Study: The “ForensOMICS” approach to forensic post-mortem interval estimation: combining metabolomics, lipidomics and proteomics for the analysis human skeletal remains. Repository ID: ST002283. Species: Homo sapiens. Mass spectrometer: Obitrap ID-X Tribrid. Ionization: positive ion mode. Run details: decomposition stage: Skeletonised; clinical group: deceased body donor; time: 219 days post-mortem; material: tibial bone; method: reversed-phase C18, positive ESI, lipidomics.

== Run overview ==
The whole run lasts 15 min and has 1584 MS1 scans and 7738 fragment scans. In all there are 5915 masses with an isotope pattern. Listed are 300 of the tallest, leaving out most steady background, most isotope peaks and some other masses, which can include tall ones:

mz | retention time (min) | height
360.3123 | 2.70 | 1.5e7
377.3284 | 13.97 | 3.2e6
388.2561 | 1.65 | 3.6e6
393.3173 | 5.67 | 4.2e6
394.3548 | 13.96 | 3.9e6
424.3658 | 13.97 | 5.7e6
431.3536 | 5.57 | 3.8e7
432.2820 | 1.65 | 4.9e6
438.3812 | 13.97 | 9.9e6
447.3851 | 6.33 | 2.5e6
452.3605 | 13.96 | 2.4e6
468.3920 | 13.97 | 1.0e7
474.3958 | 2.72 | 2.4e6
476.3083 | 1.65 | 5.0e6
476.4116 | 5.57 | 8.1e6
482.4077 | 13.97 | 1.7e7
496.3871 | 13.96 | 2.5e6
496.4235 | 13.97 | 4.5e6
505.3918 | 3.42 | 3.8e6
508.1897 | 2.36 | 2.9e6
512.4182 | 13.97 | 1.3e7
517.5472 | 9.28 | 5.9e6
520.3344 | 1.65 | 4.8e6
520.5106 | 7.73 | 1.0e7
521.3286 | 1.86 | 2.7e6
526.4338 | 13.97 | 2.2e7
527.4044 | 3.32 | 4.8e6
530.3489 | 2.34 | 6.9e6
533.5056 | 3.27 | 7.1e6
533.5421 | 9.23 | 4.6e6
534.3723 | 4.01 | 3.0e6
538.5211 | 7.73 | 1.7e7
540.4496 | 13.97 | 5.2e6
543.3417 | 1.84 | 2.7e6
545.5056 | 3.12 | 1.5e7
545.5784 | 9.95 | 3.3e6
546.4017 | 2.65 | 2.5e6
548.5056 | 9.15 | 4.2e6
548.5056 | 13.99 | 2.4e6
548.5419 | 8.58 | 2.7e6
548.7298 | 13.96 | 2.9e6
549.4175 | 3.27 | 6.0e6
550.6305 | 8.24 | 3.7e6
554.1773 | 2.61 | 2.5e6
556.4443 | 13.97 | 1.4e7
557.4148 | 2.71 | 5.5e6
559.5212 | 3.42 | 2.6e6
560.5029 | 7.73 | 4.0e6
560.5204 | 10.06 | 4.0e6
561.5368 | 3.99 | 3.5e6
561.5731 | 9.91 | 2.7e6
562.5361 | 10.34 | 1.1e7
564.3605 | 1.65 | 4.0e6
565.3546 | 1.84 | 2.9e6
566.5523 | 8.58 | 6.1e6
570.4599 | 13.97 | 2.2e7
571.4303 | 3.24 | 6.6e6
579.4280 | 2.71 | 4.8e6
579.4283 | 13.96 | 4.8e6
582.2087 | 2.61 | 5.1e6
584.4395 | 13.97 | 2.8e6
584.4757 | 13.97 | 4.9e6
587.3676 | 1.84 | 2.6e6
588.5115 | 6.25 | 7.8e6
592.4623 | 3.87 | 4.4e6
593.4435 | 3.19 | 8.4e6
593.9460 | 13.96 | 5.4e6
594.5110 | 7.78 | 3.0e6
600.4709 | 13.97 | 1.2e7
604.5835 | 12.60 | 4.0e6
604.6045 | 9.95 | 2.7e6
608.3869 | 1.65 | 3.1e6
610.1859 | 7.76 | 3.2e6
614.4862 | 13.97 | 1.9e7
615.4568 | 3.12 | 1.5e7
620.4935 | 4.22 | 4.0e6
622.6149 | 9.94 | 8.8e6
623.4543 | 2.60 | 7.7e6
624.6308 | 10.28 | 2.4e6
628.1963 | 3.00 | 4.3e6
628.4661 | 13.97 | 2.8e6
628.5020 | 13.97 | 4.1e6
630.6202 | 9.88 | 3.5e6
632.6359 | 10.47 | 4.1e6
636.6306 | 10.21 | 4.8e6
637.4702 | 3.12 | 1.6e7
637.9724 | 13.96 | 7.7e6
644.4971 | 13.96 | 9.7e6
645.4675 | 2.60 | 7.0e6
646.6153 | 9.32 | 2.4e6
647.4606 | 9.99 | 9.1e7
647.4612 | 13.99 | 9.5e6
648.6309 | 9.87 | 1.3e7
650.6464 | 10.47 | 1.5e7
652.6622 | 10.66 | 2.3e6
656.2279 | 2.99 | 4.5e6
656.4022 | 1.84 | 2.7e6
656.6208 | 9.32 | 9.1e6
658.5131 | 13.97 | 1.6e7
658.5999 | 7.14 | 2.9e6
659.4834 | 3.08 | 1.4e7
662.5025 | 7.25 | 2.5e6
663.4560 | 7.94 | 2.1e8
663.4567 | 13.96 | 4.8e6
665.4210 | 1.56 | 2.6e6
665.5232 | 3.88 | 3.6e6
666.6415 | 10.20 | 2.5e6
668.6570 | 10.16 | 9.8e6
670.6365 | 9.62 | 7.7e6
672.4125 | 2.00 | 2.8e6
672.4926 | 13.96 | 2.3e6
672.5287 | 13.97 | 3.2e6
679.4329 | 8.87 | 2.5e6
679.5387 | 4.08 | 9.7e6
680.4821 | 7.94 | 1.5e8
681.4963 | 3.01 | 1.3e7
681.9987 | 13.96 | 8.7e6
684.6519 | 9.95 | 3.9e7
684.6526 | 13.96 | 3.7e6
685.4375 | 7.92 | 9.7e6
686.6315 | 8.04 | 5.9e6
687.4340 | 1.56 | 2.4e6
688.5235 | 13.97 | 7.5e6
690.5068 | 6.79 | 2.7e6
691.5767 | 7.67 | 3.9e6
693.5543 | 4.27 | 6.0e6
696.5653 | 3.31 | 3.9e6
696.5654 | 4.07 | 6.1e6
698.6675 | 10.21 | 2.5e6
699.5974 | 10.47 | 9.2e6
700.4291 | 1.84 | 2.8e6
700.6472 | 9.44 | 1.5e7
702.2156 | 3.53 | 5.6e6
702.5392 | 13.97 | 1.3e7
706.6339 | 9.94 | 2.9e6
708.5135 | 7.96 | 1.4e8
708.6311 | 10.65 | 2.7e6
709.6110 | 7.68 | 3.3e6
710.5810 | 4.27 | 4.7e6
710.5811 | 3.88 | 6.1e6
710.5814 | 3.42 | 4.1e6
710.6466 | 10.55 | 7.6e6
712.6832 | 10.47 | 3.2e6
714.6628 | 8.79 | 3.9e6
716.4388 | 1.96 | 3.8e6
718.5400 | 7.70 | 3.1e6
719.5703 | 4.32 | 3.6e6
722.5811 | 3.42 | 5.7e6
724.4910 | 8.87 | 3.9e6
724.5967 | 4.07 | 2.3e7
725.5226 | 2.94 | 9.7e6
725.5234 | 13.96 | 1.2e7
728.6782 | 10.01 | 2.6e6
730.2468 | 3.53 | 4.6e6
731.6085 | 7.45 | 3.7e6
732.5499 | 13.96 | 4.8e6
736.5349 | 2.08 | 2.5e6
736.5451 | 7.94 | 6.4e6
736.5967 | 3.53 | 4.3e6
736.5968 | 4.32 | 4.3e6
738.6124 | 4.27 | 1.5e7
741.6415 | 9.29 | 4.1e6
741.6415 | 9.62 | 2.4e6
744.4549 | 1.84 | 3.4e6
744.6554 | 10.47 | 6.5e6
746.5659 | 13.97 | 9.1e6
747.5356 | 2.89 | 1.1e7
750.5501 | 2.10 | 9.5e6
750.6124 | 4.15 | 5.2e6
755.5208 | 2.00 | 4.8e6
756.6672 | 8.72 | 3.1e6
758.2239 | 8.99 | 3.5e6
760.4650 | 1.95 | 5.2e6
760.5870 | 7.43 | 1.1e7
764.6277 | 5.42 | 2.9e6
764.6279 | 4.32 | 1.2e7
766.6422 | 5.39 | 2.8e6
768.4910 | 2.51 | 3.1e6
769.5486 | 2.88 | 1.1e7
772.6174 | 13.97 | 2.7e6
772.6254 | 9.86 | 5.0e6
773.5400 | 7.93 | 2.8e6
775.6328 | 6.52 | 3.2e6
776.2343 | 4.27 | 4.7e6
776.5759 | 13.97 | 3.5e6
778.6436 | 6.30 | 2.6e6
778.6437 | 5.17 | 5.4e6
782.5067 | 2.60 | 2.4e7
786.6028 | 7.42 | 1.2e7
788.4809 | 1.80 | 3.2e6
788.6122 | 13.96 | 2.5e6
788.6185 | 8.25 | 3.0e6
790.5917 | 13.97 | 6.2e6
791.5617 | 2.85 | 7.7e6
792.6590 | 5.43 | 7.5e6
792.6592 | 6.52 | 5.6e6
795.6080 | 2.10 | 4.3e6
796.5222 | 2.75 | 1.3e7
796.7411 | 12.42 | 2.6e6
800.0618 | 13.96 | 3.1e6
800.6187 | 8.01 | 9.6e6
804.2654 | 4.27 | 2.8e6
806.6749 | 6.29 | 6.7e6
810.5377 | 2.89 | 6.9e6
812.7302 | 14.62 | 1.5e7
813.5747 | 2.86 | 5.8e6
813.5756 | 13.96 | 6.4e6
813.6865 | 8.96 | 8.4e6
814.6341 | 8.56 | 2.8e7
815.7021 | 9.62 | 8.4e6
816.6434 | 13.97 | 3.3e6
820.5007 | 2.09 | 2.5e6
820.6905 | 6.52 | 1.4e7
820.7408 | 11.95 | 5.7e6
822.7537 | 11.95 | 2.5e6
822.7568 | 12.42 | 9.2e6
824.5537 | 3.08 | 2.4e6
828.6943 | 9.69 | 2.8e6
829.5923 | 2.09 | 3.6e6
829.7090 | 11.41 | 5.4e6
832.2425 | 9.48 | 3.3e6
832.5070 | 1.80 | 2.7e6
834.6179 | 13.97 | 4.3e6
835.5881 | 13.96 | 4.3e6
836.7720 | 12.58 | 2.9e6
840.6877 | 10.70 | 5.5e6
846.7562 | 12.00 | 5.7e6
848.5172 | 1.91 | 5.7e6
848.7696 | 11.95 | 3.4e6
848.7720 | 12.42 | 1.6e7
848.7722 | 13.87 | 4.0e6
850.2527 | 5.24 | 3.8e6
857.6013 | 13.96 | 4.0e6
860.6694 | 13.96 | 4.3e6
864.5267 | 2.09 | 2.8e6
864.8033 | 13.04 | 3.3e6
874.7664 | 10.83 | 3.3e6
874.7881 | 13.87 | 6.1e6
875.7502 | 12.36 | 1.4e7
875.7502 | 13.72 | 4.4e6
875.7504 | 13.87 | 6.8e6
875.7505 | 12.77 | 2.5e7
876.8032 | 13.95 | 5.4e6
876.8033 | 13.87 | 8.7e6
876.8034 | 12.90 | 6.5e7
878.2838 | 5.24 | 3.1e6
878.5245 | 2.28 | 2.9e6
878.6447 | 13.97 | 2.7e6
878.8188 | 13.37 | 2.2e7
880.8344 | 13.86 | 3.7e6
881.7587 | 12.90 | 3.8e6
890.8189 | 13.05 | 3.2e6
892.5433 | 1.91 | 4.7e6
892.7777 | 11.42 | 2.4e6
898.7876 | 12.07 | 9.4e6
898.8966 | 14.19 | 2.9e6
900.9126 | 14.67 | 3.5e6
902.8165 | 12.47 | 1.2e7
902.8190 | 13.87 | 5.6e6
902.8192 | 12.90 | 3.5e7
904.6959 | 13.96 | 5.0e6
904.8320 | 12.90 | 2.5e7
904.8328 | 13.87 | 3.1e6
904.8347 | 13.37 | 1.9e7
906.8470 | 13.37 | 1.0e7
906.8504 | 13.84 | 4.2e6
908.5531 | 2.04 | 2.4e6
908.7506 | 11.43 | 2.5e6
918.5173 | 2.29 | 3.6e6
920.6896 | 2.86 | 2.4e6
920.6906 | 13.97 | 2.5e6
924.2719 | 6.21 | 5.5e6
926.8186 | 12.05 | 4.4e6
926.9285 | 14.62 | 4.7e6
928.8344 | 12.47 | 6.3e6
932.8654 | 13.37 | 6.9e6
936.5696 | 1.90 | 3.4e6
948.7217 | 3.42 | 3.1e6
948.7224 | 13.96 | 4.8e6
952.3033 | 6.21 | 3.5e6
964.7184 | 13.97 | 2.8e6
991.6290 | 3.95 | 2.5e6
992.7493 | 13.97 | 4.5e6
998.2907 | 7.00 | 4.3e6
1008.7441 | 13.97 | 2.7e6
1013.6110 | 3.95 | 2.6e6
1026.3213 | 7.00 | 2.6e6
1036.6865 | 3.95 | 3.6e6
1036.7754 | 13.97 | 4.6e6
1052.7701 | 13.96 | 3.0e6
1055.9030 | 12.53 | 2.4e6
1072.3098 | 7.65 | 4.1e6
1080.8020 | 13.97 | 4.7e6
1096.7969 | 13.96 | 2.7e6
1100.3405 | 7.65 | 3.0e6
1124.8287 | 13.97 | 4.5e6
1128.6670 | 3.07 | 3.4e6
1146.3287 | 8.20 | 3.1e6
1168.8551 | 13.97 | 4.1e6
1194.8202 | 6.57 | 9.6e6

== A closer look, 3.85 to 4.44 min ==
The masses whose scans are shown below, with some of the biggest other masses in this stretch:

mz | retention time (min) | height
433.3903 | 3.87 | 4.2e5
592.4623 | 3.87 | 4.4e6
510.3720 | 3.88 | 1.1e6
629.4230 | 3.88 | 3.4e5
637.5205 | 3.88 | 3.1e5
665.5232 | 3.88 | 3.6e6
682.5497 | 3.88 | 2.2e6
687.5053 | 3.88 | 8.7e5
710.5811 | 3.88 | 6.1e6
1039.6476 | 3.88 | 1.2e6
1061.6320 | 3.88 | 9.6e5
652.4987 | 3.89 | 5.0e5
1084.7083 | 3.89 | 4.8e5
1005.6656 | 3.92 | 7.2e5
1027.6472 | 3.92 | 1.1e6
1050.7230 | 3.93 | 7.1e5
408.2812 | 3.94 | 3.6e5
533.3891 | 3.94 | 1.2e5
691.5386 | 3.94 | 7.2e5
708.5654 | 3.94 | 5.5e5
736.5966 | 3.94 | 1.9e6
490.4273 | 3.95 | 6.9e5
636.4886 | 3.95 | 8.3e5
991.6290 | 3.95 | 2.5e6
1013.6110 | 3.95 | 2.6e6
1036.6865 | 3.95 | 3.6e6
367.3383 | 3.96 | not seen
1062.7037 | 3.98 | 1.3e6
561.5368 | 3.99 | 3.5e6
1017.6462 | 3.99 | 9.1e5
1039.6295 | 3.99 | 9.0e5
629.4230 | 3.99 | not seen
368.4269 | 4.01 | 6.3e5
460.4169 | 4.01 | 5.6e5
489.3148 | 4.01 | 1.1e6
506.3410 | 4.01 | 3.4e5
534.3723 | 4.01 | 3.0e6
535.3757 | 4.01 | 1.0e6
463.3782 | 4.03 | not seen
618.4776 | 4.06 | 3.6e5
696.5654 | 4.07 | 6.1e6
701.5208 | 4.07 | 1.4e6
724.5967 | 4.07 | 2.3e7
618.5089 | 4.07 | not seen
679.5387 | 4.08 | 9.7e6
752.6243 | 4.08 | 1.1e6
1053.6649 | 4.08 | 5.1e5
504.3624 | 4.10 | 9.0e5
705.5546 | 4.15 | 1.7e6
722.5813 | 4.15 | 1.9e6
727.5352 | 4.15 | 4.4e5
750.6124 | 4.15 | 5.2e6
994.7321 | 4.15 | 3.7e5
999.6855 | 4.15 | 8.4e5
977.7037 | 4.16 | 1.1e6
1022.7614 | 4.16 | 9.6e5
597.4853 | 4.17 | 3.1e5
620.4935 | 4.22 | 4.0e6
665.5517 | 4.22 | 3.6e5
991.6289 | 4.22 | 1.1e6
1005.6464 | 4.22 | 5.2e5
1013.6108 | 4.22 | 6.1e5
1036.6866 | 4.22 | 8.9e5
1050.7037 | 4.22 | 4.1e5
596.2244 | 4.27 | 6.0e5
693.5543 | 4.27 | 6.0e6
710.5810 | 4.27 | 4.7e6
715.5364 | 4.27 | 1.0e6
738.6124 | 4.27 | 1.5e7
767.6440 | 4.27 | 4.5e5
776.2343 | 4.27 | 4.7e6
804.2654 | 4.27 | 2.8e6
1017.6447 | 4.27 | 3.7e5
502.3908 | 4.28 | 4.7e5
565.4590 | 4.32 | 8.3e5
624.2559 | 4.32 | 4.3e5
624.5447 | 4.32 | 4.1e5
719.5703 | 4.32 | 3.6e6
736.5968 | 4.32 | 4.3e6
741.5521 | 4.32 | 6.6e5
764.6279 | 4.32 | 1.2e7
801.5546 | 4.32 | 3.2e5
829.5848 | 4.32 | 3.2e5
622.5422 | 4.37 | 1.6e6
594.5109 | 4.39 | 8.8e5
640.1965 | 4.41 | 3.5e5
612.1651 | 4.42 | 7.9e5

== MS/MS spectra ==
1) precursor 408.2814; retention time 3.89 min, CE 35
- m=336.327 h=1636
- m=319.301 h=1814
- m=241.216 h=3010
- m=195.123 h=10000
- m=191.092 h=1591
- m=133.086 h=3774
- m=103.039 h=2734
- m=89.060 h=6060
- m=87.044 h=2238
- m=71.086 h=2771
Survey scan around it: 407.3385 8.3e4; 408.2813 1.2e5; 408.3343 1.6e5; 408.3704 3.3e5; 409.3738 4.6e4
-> Small ions: 103.039 C4H7O3+, 89.060 C4H9O2+, 87.044 C4H7O2+, 71.086 C5H11+. No formula scored well. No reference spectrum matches. The spectrum may be mixed.

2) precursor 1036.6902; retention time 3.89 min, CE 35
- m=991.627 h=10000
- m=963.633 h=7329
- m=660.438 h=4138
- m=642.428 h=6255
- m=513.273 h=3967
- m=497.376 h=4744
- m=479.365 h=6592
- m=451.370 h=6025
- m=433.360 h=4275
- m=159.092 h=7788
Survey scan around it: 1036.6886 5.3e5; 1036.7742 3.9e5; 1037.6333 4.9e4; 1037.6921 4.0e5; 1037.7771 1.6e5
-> Best ion formula, uncertain: C53H94N7O13+. (p = 0.69). Likely class: Peptidomimetics. A better scan would help confirm this.
Peak assignments:
- 660.438 C28H62N5O12+
- 642.428 C28H60N5O11+
- 497.376 C31H49N2O3+
- 479.365 C31H47N2O2+
- 451.370 C30H47N2O+
- 433.360 C30H45N2+
- 159.092 C10H11N2+

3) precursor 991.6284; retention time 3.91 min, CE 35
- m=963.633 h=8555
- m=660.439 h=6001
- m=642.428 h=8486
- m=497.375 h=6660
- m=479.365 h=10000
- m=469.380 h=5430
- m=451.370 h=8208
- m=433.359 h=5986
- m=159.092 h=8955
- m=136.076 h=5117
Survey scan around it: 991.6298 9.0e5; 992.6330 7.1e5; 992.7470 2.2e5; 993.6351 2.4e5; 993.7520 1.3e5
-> Best ion formula, uncertain: C58H83N6O8+. (p = 0.50).
Peak assignments:
- 963.633 C57H83N6O7+ loss of CO
- 660.439 C40H58N3O5+
- 642.428 C40H56N3O4+
- 497.375 C31H49N2O3+
- 479.365 C31H47N2O2+
- 469.380 C30H49N2O2+
- 451.370 C30H47N2O+
- 433.359 C30H45N2+
- 159.092 C10H11N2+
- 136.076 C8H10NO+

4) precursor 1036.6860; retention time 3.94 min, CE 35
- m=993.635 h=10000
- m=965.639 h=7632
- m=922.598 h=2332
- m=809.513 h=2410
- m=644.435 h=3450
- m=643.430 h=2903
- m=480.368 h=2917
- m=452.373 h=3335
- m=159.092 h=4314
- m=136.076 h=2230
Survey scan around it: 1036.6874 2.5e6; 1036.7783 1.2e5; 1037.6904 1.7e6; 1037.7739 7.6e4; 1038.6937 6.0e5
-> Small ions: 159.092 C10H11N2+, 136.076 C8H10NO+. No formula scored well. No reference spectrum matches.

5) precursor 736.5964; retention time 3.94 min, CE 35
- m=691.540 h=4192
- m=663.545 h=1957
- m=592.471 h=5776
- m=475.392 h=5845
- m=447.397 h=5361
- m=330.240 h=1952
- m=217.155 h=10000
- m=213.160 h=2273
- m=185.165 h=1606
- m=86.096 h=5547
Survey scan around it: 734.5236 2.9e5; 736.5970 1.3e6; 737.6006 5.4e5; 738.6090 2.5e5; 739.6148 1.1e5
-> Small ions: 86.096 C5H12N+. No formula scored well. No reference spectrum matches.

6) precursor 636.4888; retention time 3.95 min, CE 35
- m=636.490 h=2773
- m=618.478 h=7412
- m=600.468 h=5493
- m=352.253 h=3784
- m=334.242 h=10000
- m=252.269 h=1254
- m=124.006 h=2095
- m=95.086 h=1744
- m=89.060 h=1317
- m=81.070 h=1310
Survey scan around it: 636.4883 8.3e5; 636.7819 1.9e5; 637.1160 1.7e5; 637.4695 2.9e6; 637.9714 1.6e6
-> Best ion formula, uncertain: C34H70NO7S+. Another ion of the same compound would help confirm this. (p = 0.59).
Peak assignments:
- 636.490 precursor
- 618.478 C34H68NO6S+ loss of H2O
- 600.468 C34H66NO5S+ loss of 2 H2O
- 352.253 C17H38NO4S+
- 334.242 C17H36NO3S+
- 252.269 C17H34N+
- 124.006 C2H6NO3S+
- 95.086 C7H11+
- 81.070 C6H9+

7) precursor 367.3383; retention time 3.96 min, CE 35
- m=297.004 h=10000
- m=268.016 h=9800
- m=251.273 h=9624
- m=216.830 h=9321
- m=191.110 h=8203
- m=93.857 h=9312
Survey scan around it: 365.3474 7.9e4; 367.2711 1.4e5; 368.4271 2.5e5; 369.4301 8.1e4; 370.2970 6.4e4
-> Best ion formula, uncertain: C27H43+. A better scan would help confirm this. Some main peaks are unassigned, so the spectrum may be mixed.

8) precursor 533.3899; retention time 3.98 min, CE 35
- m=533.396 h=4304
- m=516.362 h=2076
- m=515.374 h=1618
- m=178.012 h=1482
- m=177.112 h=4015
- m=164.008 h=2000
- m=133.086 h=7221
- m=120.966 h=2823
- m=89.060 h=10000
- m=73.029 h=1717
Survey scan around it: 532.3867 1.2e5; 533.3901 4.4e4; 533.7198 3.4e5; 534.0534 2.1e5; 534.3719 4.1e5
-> Small ions: 89.060 C4H9O2+, 73.029 C3H5O2+. No formula scored well. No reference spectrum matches. The spectrum may be mixed.

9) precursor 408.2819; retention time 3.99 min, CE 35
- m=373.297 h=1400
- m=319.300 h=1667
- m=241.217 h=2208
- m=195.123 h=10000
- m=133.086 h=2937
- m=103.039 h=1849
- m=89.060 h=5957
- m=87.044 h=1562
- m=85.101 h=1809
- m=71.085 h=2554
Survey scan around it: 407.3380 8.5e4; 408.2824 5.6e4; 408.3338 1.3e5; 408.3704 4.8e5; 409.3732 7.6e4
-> Small ions: 103.039 C4H7O3+, 89.060 C4H9O2+, 87.044 C4H7O2+, 85.101 C6H13+, 71.085 C5H11+. No formula scored well. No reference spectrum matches. The spectrum may be mixed.

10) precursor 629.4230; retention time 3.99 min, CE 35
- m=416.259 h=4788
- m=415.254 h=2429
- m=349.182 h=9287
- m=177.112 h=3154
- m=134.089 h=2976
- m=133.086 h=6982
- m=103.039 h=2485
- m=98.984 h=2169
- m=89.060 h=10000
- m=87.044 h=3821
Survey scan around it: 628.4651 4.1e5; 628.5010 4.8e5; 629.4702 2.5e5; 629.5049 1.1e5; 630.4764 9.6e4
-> Small ions: 103.039 C4H7O3+, 89.060 C4H9O2+, 87.044 C4H7O2+. No formula scored well. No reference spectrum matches.

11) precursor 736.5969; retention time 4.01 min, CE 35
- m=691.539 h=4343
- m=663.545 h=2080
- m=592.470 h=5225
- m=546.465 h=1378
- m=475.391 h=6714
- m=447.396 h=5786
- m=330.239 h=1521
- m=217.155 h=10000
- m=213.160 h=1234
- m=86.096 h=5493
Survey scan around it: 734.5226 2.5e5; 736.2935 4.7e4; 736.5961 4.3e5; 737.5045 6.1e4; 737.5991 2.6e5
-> Losses from the precursor: C2H7N to 691.539. Small ions: 86.096 C5H12N+. No formula scored well. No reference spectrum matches.

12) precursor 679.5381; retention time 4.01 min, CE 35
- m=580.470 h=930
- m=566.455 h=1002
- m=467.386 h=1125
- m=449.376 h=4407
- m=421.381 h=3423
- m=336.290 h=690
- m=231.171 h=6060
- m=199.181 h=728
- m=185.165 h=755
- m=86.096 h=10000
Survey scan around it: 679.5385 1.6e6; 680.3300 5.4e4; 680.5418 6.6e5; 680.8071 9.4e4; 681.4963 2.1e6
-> Best ion formula, uncertain: C38H71N4O6+. (p = 0.80).
Peak assignments:
- 467.386 C27H51N2O4+
- 449.376 C27H49N2O3+
- 421.381 C26H49N2O2+
- 336.290 C21H38NO2+
- 231.171 C11H23N2O3+
- 199.181 C11H23N2O+
- 185.165 C10H21N2O+
- 86.096 C5H12N+

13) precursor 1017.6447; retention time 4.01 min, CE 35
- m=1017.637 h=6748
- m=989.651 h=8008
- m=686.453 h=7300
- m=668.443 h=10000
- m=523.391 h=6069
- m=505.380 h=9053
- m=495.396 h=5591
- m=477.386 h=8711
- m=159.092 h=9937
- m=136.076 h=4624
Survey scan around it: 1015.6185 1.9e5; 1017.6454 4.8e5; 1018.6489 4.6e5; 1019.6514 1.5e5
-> Losses from the precursor: CO to 989.651. Small ions: 159.092 C10H11N2+, 136.076 C8H10NO+. No formula scored well. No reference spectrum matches.

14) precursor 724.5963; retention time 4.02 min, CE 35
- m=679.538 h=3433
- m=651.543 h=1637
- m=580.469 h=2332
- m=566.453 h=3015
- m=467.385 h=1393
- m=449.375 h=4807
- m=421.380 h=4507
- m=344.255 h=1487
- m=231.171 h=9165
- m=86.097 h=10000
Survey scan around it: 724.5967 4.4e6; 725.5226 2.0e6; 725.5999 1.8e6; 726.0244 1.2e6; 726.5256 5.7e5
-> Losses from the precursor: C2H7N to 679.538. Small ions: 86.097 C5H12N+. No formula scored well. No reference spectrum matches.

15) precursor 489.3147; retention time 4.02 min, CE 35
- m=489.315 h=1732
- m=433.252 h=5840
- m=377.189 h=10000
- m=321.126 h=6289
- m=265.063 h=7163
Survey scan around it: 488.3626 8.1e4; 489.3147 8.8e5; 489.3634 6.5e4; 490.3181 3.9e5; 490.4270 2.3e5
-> Likely formula C29H45O4P ([M+H]+, ion C29H46O4P+). (p = 0.94). Likely class: Organic phosphoric acids and derivatives.
Peak assignments:
- 489.315 precursor
- 433.252 C25H38O4P+ loss of C4H8
- 377.189 C21H30O4P+
- 321.126 C17H22O4P+
- 265.063 C13H14O4P+

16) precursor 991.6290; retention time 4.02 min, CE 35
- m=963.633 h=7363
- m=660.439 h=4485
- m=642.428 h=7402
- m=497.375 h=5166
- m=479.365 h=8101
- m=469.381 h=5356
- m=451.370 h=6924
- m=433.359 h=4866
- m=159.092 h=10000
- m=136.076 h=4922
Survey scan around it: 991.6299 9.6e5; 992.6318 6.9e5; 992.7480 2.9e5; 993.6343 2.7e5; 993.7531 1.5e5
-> Best ion formula, uncertain: C58H83N6O8+. (p = 0.50).
Peak assignments:
- 963.633 C57H83N6O7+ loss of CO
- 660.439 C40H58N3O5+
- 642.428 C40H56N3O4+
- 497.375 C31H49N2O3+
- 479.365 C31H47N2O2+
- 469.381 C30H49N2O2+
- 451.370 C30H47N2O+
- 433.359 C30H45N2+
- 159.092 C10H11N2+
- 136.076 C8H10NO+

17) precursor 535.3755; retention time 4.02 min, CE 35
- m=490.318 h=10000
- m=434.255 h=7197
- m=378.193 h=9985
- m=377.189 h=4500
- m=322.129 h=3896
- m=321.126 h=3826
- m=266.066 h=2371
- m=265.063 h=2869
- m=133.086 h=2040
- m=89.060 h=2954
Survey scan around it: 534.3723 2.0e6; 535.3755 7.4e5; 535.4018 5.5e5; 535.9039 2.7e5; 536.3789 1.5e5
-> Losses from the precursor: C2H7N to 490.318. Small ions: 89.060 C4H9O2+. No formula scored well. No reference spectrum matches. The spectrum may be mixed.

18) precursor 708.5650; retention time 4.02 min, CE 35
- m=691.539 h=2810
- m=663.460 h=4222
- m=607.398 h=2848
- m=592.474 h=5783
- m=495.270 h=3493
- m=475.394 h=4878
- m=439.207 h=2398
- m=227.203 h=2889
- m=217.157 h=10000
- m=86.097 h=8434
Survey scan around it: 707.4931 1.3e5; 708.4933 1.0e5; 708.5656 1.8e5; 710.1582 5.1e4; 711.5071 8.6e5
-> Losses from the precursor: NH3 to 691.539. Small ions: 86.097 C5H12N+. No formula scored well. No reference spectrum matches.

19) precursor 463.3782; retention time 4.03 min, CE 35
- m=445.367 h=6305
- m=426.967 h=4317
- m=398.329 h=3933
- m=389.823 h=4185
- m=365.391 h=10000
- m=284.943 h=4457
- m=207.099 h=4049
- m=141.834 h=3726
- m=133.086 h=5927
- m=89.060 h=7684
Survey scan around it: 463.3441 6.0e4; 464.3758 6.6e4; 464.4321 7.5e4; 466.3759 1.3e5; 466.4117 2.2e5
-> Best ion formula, uncertain: C29H51O4+. A better scan would help confirm this.

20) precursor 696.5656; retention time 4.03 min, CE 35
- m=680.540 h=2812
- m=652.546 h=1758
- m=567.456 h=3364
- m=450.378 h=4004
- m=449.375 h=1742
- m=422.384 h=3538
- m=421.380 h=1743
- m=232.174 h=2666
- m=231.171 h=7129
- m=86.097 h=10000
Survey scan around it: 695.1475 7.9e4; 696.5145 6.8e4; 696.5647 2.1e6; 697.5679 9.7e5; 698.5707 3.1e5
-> Elutes with scan 12, and together they fit one molecule, C38H70N4O6, as [M+H]+ there and [M+NH4]+ here. That would make the ion C38H74N5O6+.
Peak assignments:
- 449.375 C27H49N2O3+
- 421.380 C26H49N2O2+
- 231.171 C11H23N2O3+
- 86.097 C5H12N+

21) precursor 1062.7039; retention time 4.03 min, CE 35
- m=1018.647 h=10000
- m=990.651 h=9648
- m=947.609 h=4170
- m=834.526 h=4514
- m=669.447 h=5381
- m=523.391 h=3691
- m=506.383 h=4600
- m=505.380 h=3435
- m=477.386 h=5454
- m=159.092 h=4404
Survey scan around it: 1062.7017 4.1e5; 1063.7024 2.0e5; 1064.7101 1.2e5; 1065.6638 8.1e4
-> Small ions: 159.092 C10H11N2+. No formula scored well. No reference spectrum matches.

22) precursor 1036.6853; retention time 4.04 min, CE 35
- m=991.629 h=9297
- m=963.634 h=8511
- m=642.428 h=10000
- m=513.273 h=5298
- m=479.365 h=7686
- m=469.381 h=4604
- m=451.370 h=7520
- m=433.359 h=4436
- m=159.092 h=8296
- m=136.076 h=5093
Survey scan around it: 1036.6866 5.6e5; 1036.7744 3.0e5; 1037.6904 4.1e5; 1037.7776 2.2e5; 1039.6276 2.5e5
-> Small ions: 159.092 C10H11N2+, 136.076 C8H10NO+. No formula scored well. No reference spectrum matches.

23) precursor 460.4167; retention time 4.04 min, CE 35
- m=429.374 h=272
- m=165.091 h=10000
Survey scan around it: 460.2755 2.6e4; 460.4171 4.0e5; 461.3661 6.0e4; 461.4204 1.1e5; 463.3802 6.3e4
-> Best ion formula, uncertain: C30H54NO2+. (p = 0.64). Likely class: Prenol lipids.
Peak assignments:
- 165.091 C10H13O2+

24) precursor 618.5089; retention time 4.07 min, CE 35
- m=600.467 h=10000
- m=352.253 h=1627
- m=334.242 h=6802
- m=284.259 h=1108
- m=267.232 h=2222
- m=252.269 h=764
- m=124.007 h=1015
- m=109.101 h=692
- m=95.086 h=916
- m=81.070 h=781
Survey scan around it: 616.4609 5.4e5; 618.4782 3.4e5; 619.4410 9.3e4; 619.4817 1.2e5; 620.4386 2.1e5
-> Small ions: 109.101 C8H13+, 95.086 C7H11+, 81.070 C6H9+. No formula scored well. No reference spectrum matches.

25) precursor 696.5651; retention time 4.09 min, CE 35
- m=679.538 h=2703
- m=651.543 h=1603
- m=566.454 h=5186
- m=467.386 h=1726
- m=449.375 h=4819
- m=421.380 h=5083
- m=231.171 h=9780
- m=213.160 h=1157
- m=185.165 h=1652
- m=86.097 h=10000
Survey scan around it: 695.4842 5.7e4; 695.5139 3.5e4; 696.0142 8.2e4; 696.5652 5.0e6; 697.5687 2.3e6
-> Elutes with scan 12, and together they fit one molecule, C38H70N4O6, as [M+H]+ there and [M+NH4]+ here. So this ion is probably C38H74N5O6+.
Peak assignments:
- 679.538 C38H71N4O6+ loss of NH3
- 651.543 C37H71N4O5+ loss of CH3NO
- 566.454 C32H60N3O5+
- 467.386 C27H51N2O4+
- 449.375 C27H49N2O3+
- 421.380 C26H49N2O2+
- 231.171 C11H23N2O3+
- 213.160 C11H21N2O2+
- 185.165 C10H21N2O+
- 86.097 C5H12N+

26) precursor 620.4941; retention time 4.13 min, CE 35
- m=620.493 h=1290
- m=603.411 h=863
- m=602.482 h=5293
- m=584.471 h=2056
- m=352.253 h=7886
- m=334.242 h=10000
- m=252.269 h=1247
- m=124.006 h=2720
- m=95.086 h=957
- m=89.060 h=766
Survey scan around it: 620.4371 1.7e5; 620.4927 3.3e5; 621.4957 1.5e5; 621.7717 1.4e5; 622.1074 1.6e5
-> Likely formula C34H69NO6S ([M+H]+, ion C34H70NO6S+). (p = 0.96). Likely class: Fatty Acyls.
Peak assignments:
- 620.493 precursor
- 602.482 C34H68NO5S+ loss of H2O
- 584.471 C34H66NO4S+ loss of 2 H2O
- 352.253 C17H38NO4S+
- 334.242 C17H36NO3S+
- 252.269 C17H34N+
- 124.006 C2H6NO3S+
- 95.086 C7H11+

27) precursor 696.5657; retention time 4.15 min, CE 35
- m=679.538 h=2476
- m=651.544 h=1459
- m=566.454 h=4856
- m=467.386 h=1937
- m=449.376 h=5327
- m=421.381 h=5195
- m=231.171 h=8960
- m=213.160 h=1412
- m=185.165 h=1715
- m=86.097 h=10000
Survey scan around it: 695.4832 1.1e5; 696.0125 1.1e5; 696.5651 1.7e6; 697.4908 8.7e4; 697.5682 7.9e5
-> Appears at about the same time as scan 12, and together they fit one molecule, C38H70N4O6, as [M+H]+ there and [M+NH4]+ here. The ion is then C38H74N5O6+.
Peak assignments:
- 679.538 C38H71N4O6+ loss of NH3
- 651.544 C37H71N4O5+ loss of CH3NO
- 566.454 C32H60N3O5+
- 467.386 C27H51N2O4+
- 449.376 C27H49N2O3+
- 421.381 C26H49N2O2+
- 231.171 C11H23N2O3+
- 213.160 C11H21N2O2+
- 185.165 C10H21N2O+
- 86.097 C5H12N+

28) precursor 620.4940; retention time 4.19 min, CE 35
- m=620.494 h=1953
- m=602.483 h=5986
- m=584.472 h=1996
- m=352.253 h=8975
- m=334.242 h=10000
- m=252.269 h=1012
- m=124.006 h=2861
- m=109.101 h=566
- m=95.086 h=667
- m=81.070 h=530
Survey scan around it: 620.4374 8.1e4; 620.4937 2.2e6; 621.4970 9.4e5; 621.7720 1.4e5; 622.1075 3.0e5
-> Composition C34H70NO6S+; not identified further. (p = 0.97). Likely class: Fatty Acyls.
Peak assignments:
- 620.494 precursor
- 602.483 C34H68NO5S+ loss of H2O
- 584.472 C34H66NO4S+ loss of 2 H2O
- 352.253 C17H38NO4S+
- 334.242 C17H36NO3S+
- 252.269 C17H34N+
- 124.006 C2H6NO3S+
- 109.101 C8H13+
- 95.086 C7H11+
- 81.070 C6H9+

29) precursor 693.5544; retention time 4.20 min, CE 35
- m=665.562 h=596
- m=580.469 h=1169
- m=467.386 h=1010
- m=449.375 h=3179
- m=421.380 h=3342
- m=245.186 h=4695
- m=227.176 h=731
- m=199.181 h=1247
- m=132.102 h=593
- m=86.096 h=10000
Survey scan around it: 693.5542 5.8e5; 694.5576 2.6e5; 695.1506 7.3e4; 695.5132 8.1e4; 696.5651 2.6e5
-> Likely formula C39H72N4O6 ([M+H]+, ion C39H73N4O6+). (p = 0.93). Likely class: Peptidomimetics.
Peak assignments:
- 580.469 C33H62N3O5+
- 467.386 C27H51N2O4+
- 449.375 C27H49N2O3+
- 421.380 C26H49N2O2+
- 245.186 C12H25N2O3+
- 227.176 C12H23N2O2+
- 199.181 C11H23N2O+
- 132.102 C6H14NO2+
- 86.096 C5H12N+

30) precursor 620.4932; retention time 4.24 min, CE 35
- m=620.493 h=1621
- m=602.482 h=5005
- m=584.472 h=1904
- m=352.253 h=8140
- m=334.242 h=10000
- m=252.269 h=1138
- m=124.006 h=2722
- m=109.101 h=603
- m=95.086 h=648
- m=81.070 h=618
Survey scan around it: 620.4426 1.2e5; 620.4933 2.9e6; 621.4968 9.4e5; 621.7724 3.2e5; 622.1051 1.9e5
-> Composition C34H70NO6S+; not identified further. (p = 0.96).
Peak assignments:
- 620.493 precursor
- 602.482 C34H68NO5S+ loss of H2O
- 584.472 C34H66NO4S+ loss of 2 H2O
- 352.253 C17H38NO4S+
- 334.242 C17H36NO3S+
- 252.269 C17H34N+
- 124.006 C2H6NO3S+
- 109.101 C8H13+
- 95.086 C7H11+
- 81.070 C6H9+

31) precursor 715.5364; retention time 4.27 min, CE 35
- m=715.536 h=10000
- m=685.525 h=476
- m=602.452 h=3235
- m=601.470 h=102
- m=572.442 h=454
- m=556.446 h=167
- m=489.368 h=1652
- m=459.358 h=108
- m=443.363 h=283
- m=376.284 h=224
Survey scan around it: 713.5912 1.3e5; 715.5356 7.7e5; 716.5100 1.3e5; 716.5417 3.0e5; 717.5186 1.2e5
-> Comes out with scan 29, and together they fit one molecule, C39H72N4O6, as [M+H]+ there and [M+Na]+ here. That would make the ion C39H72N4NaO6+.
Peak assignments:
- 715.536 precursor
- 685.525 C38H70N4NaO5+ loss of CH2O
- 376.284 C23H38NO3+

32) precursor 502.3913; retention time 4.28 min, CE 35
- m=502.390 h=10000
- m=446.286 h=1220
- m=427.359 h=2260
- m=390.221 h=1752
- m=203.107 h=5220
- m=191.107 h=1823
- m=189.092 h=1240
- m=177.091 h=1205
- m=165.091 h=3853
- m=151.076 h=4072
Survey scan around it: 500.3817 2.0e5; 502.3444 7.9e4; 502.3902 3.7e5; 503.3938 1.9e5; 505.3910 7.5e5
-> Losses from the precursor: C2H5NO2 to 427.359. Small ions: 165.091 C10H13O2+, 151.076 C9H11O2+. Ranked ion formulas (unconfirmed): C31H52NO4+, score 0.45. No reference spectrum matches.

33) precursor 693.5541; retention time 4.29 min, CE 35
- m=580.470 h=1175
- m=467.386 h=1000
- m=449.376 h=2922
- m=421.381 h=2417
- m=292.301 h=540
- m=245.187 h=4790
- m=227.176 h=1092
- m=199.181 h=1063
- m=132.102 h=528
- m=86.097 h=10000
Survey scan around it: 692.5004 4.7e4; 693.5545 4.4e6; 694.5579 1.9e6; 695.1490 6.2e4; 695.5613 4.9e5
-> Likely formula C39H72N4O6 ([M+H]+, ion C39H73N4O6+). (p = 0.93). Likely class: Peptidomimetics.
Peak assignments:
- 580.470 C33H62N3O5+
- 467.386 C27H51N2O4+
- 449.376 C27H49N2O3+
- 421.381 C26H49N2O2+
- 292.301 C20H38N+
- 245.187 C12H25N2O3+
- 227.176 C12H23N2O2+
- 199.181 C11H23N2O+
- 132.102 C6H14NO2+
- 86.097 C5H12N+

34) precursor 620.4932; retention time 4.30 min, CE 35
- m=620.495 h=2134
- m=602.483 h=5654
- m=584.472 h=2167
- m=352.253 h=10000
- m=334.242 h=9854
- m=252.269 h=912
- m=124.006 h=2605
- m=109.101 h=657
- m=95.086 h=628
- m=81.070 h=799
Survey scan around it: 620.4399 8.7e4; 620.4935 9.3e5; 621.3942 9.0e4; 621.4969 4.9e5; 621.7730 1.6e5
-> Likely formula C34H69NO6S ([M+H]+, ion C34H70NO6S+). (p = 0.93). Likely class: Fatty Acyls.
Structure candidates for C34H69NO6S [M+H]+, most likely first:
- Sulfobacin A, CC(C)CCCCCCCCCCCC(O)CC(=O)NC(CS(=O)(=O)O)C(O)CCCCCCCCCCCC(C)C 54%
- CCCCCCCCCCCCCCCC(O)C(=O)NC(CS(=O)(=O)O)C(O)CCCCCCCCCCCCCC 9%
- not listed 37%
Peak assignments:
- 620.495 precursor
- 602.483 C34H68NO5S+ loss of H2O
- 584.472 C34H66NO4S+ loss of 2 H2O
- 352.253 C17H38NO4S+
- 334.242 C17H36NO3S+
- 252.269 C17H34N+
- 124.006 C2H6NO3S+
- 109.101 C8H13+
- 95.086 C7H11+
- 81.070 C6H9+

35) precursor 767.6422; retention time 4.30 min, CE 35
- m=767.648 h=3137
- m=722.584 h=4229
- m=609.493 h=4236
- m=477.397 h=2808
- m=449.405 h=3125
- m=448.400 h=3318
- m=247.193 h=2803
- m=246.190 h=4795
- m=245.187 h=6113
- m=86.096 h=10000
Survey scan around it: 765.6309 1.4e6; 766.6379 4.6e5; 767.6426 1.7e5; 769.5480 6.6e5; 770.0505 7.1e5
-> Losses from the precursor: C2H7N to 722.584. Small ions: 86.096 C5H12N+. No formula scored well. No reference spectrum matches.

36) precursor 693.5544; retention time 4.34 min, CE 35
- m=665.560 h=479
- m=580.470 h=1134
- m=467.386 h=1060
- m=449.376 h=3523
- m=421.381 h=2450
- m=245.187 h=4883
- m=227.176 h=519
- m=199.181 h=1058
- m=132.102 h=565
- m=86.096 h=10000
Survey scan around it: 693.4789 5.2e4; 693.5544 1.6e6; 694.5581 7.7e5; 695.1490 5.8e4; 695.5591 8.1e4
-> Likely formula C39H72N4O6 ([M+H]+, ion C39H73N4O6+). (p = 0.93). Likely class: Peptidomimetics.
Peak assignments:
- 665.560 C38H73N4O5+ loss of CO
- 467.386 C27H51N2O4+
- 449.376 C27H49N2O3+
- 245.187 C12H25N2O3+
- 227.176 C12H23N2O2+
- 199.181 C11H23N2O+
- 132.102 C6H14NO2+
- 86.096 C5H12N+

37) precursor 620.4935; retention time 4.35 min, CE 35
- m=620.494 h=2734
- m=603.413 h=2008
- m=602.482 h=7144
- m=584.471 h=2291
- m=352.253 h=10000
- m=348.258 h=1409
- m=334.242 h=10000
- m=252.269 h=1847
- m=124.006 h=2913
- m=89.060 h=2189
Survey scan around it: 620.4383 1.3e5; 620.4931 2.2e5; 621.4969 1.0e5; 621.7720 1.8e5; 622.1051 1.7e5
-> Likely formula C34H69NO6S ([M+H]+, ion C34H70NO6S+). (p = 0.96). Likely class: Fatty Acyls.
Peak assignments:
- 620.494 precursor
- 602.482 C34H68NO5S+ loss of H2O
- 584.471 C34H66NO4S+ loss of 2 H2O
- 352.253 C17H38NO4S+
- 348.258 C18H38NO3S+
- 334.242 C17H36NO3S+
- 252.269 C17H34N+
- 124.006 C2H6NO3S+

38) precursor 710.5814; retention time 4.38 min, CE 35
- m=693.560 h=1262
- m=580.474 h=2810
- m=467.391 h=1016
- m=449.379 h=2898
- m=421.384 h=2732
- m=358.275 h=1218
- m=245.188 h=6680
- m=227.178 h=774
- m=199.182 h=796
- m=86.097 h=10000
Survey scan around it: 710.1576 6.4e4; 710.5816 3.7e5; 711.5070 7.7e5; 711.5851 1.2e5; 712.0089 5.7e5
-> Elutes with scan 29, and together they fit one molecule, C39H72N4O6, as [M+H]+ there and [M+NH4]+ here. That would make the ion C39H76N5O6+.
Peak assignments:
- 358.275 C23H36NO2+
- 245.188 C15H23N3+•
- 86.097 C5H12N+

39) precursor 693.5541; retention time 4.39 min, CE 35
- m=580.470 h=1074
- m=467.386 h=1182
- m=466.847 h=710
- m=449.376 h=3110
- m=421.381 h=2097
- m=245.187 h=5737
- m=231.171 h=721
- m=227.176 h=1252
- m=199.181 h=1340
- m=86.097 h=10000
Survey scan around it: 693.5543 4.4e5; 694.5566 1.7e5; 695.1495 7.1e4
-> Likely formula C39H72N4O6 ([M+H]+, ion C39H73N4O6+). (p = 0.92). Likely class: Peptidomimetics.
Peak assignments:
- 580.470 C33H62N3O5+
- 467.386 C27H51N2O4+
- 421.381 C26H49N2O2+
- 245.187 C12H25N2O3+
- 231.171 C11H23N2O3+
- 227.176 C12H23N2O2+
- 199.181 C11H23N2O+
- 86.097 C5H12N+

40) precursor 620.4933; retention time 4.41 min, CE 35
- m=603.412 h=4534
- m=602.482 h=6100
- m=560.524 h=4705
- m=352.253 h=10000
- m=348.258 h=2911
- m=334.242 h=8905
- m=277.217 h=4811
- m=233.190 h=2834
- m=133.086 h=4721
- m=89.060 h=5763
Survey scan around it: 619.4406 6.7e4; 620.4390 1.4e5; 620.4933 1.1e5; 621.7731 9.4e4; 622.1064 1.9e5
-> Likely formula C34H69NO6S ([M+H]+, ion C34H70NO6S+). (p = 0.91). Likely class: Fatty Acyls.
Peak assignments:
- 602.482 C34H68NO5S+ loss of H2O
- 560.524 C33H70NO5+ loss of COS
- 352.253 C17H38NO4S+
- 348.258 C18H38NO3S+
- 334.242 C17H36NO3S+
- 277.217 C18H29O2+
- 233.190 C16H25O+

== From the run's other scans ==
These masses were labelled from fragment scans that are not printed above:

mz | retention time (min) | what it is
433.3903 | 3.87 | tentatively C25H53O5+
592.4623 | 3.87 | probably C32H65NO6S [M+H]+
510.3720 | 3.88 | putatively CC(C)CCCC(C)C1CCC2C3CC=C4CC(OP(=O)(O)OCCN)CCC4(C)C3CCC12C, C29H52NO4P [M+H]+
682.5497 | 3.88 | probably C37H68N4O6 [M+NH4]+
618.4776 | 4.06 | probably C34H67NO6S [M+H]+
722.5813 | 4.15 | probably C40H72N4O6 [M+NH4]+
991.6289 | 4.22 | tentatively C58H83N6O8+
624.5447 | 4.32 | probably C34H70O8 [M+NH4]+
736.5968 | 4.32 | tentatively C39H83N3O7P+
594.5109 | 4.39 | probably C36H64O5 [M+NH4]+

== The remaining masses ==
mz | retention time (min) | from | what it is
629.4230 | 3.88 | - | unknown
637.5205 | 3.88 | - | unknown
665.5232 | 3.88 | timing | probably [M+H]+ of the molecule that gives 682.5497 (C37H68N4O6)
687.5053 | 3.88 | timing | probably [M+Na]+ of the molecule that gives 682.5497 (C37H68N4O6)
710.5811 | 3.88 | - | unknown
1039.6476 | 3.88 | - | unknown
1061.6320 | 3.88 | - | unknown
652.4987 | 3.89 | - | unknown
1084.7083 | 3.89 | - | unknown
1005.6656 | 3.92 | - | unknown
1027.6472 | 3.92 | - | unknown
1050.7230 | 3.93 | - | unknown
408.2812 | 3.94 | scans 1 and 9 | unknown
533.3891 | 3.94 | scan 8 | unknown
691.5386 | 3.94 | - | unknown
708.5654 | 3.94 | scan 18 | unknown
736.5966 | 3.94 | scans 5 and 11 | unknown
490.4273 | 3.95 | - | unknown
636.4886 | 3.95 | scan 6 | tentatively C34H70NO7S+
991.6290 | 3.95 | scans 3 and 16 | tentatively C58H83N6O8+
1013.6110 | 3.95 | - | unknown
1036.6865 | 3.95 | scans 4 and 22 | unknown
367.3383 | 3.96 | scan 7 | tentatively C27H43+ (the spectrum may be mixed) (not in the survey scan, so doubtful)
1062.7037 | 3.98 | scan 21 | unknown
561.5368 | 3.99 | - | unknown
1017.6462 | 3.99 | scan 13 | unknown
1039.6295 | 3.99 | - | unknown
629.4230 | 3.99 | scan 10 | unknown
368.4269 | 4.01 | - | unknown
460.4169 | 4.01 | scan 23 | tentatively C30H54NO2+
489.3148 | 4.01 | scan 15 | probably C29H45O4P [M+H]+
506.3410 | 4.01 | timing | probably [M+NH4]+ of the molecule that gives 489.3148 (C29H45O4P)
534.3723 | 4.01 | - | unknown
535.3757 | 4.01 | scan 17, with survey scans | probably an isotope peak of 534.3723
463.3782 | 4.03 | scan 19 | tentatively C29H51O4+ (not in the survey scan, so doubtful)
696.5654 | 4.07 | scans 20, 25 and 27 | probably C38H70N4O6 [M+NH4]+
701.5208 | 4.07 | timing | probably [M+Na]+ of the molecule that gives 696.5654 (C38H70N4O6)
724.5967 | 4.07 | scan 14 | unknown
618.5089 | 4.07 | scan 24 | unknown
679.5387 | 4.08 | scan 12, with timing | probably [M+H]+ of the molecule that gives 696.5654 (C38H70N4O6)
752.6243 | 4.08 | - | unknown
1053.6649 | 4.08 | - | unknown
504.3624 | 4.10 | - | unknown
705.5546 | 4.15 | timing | probably [M+H]+ of the molecule that gives 722.5813 (C40H72N4O6)
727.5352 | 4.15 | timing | probably [M+Na]+ of the molecule that gives 722.5813 (C40H72N4O6)
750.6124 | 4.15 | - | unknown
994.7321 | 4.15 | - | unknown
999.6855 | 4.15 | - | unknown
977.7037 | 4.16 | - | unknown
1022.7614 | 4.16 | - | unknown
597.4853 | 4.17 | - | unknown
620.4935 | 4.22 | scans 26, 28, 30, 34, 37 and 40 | probably C34H69NO6S [M+H]+
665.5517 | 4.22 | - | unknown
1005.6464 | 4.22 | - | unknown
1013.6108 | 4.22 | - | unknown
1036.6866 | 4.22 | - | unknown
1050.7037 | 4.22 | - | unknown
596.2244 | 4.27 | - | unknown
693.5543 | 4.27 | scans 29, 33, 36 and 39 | probably C39H72N4O6 [M+H]+
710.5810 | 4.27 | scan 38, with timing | probably [M+NH4]+ of the molecule that gives 693.5543 (C39H72N4O6)
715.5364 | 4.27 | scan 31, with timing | probably [M+Na]+ of the molecule that gives 693.5543 (C39H72N4O6)
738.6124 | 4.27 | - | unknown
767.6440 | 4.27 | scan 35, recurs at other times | unknown (perhaps background, or a peak's tail)
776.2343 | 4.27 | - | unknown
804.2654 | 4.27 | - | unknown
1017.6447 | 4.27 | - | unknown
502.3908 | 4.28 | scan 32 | unknown
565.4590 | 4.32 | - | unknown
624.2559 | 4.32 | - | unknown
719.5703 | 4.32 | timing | probably [M+H]+ of the molecule that gives 736.5968 (tentatively C39H79N2O7P)
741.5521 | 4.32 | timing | probably [M+Na]+ of the molecule that gives 736.5968 (tentatively C39H79N2O7P)
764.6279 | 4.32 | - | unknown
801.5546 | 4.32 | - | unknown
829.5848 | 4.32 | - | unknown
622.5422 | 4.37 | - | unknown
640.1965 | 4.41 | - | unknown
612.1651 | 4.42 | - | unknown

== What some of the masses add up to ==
- At 3.88 min, 3 masses probably come from one molecule, C37H68N4O6: 682.5497 [M+NH4]+, 665.5232 [M+H]+ and 687.5053 [M+Na]+.
- At 4.01 min, 2 masses probably come from one molecule, C29H45O4P: 489.3148 [M+H]+ and 506.3410 [M+NH4]+.
- At 4.07 min, 3 masses probably come from one molecule, C38H70N4O6: 696.5654 [M+NH4]+, 679.5387 [M+H]+ and 701.5208 [M+Na]+.
- At 4.15 min, 3 masses probably come from one molecule, C40H72N4O6: 722.5813 [M+NH4]+, 705.5546 [M+H]+ and 727.5352 [M+Na]+.
- At 4.27 min, 3 masses probably come from one molecule, C39H72N4O6: 693.5543 [M+H]+, 715.5364 [M+Na]+ and 710.5810 [M+NH4]+.
- At 4.32 min, 3 masses probably come from one molecule, C39H79N2O7P: 736.5968 [M+NH4]+, 719.5703 [M+H]+ and 741.5521 [M+Na]+.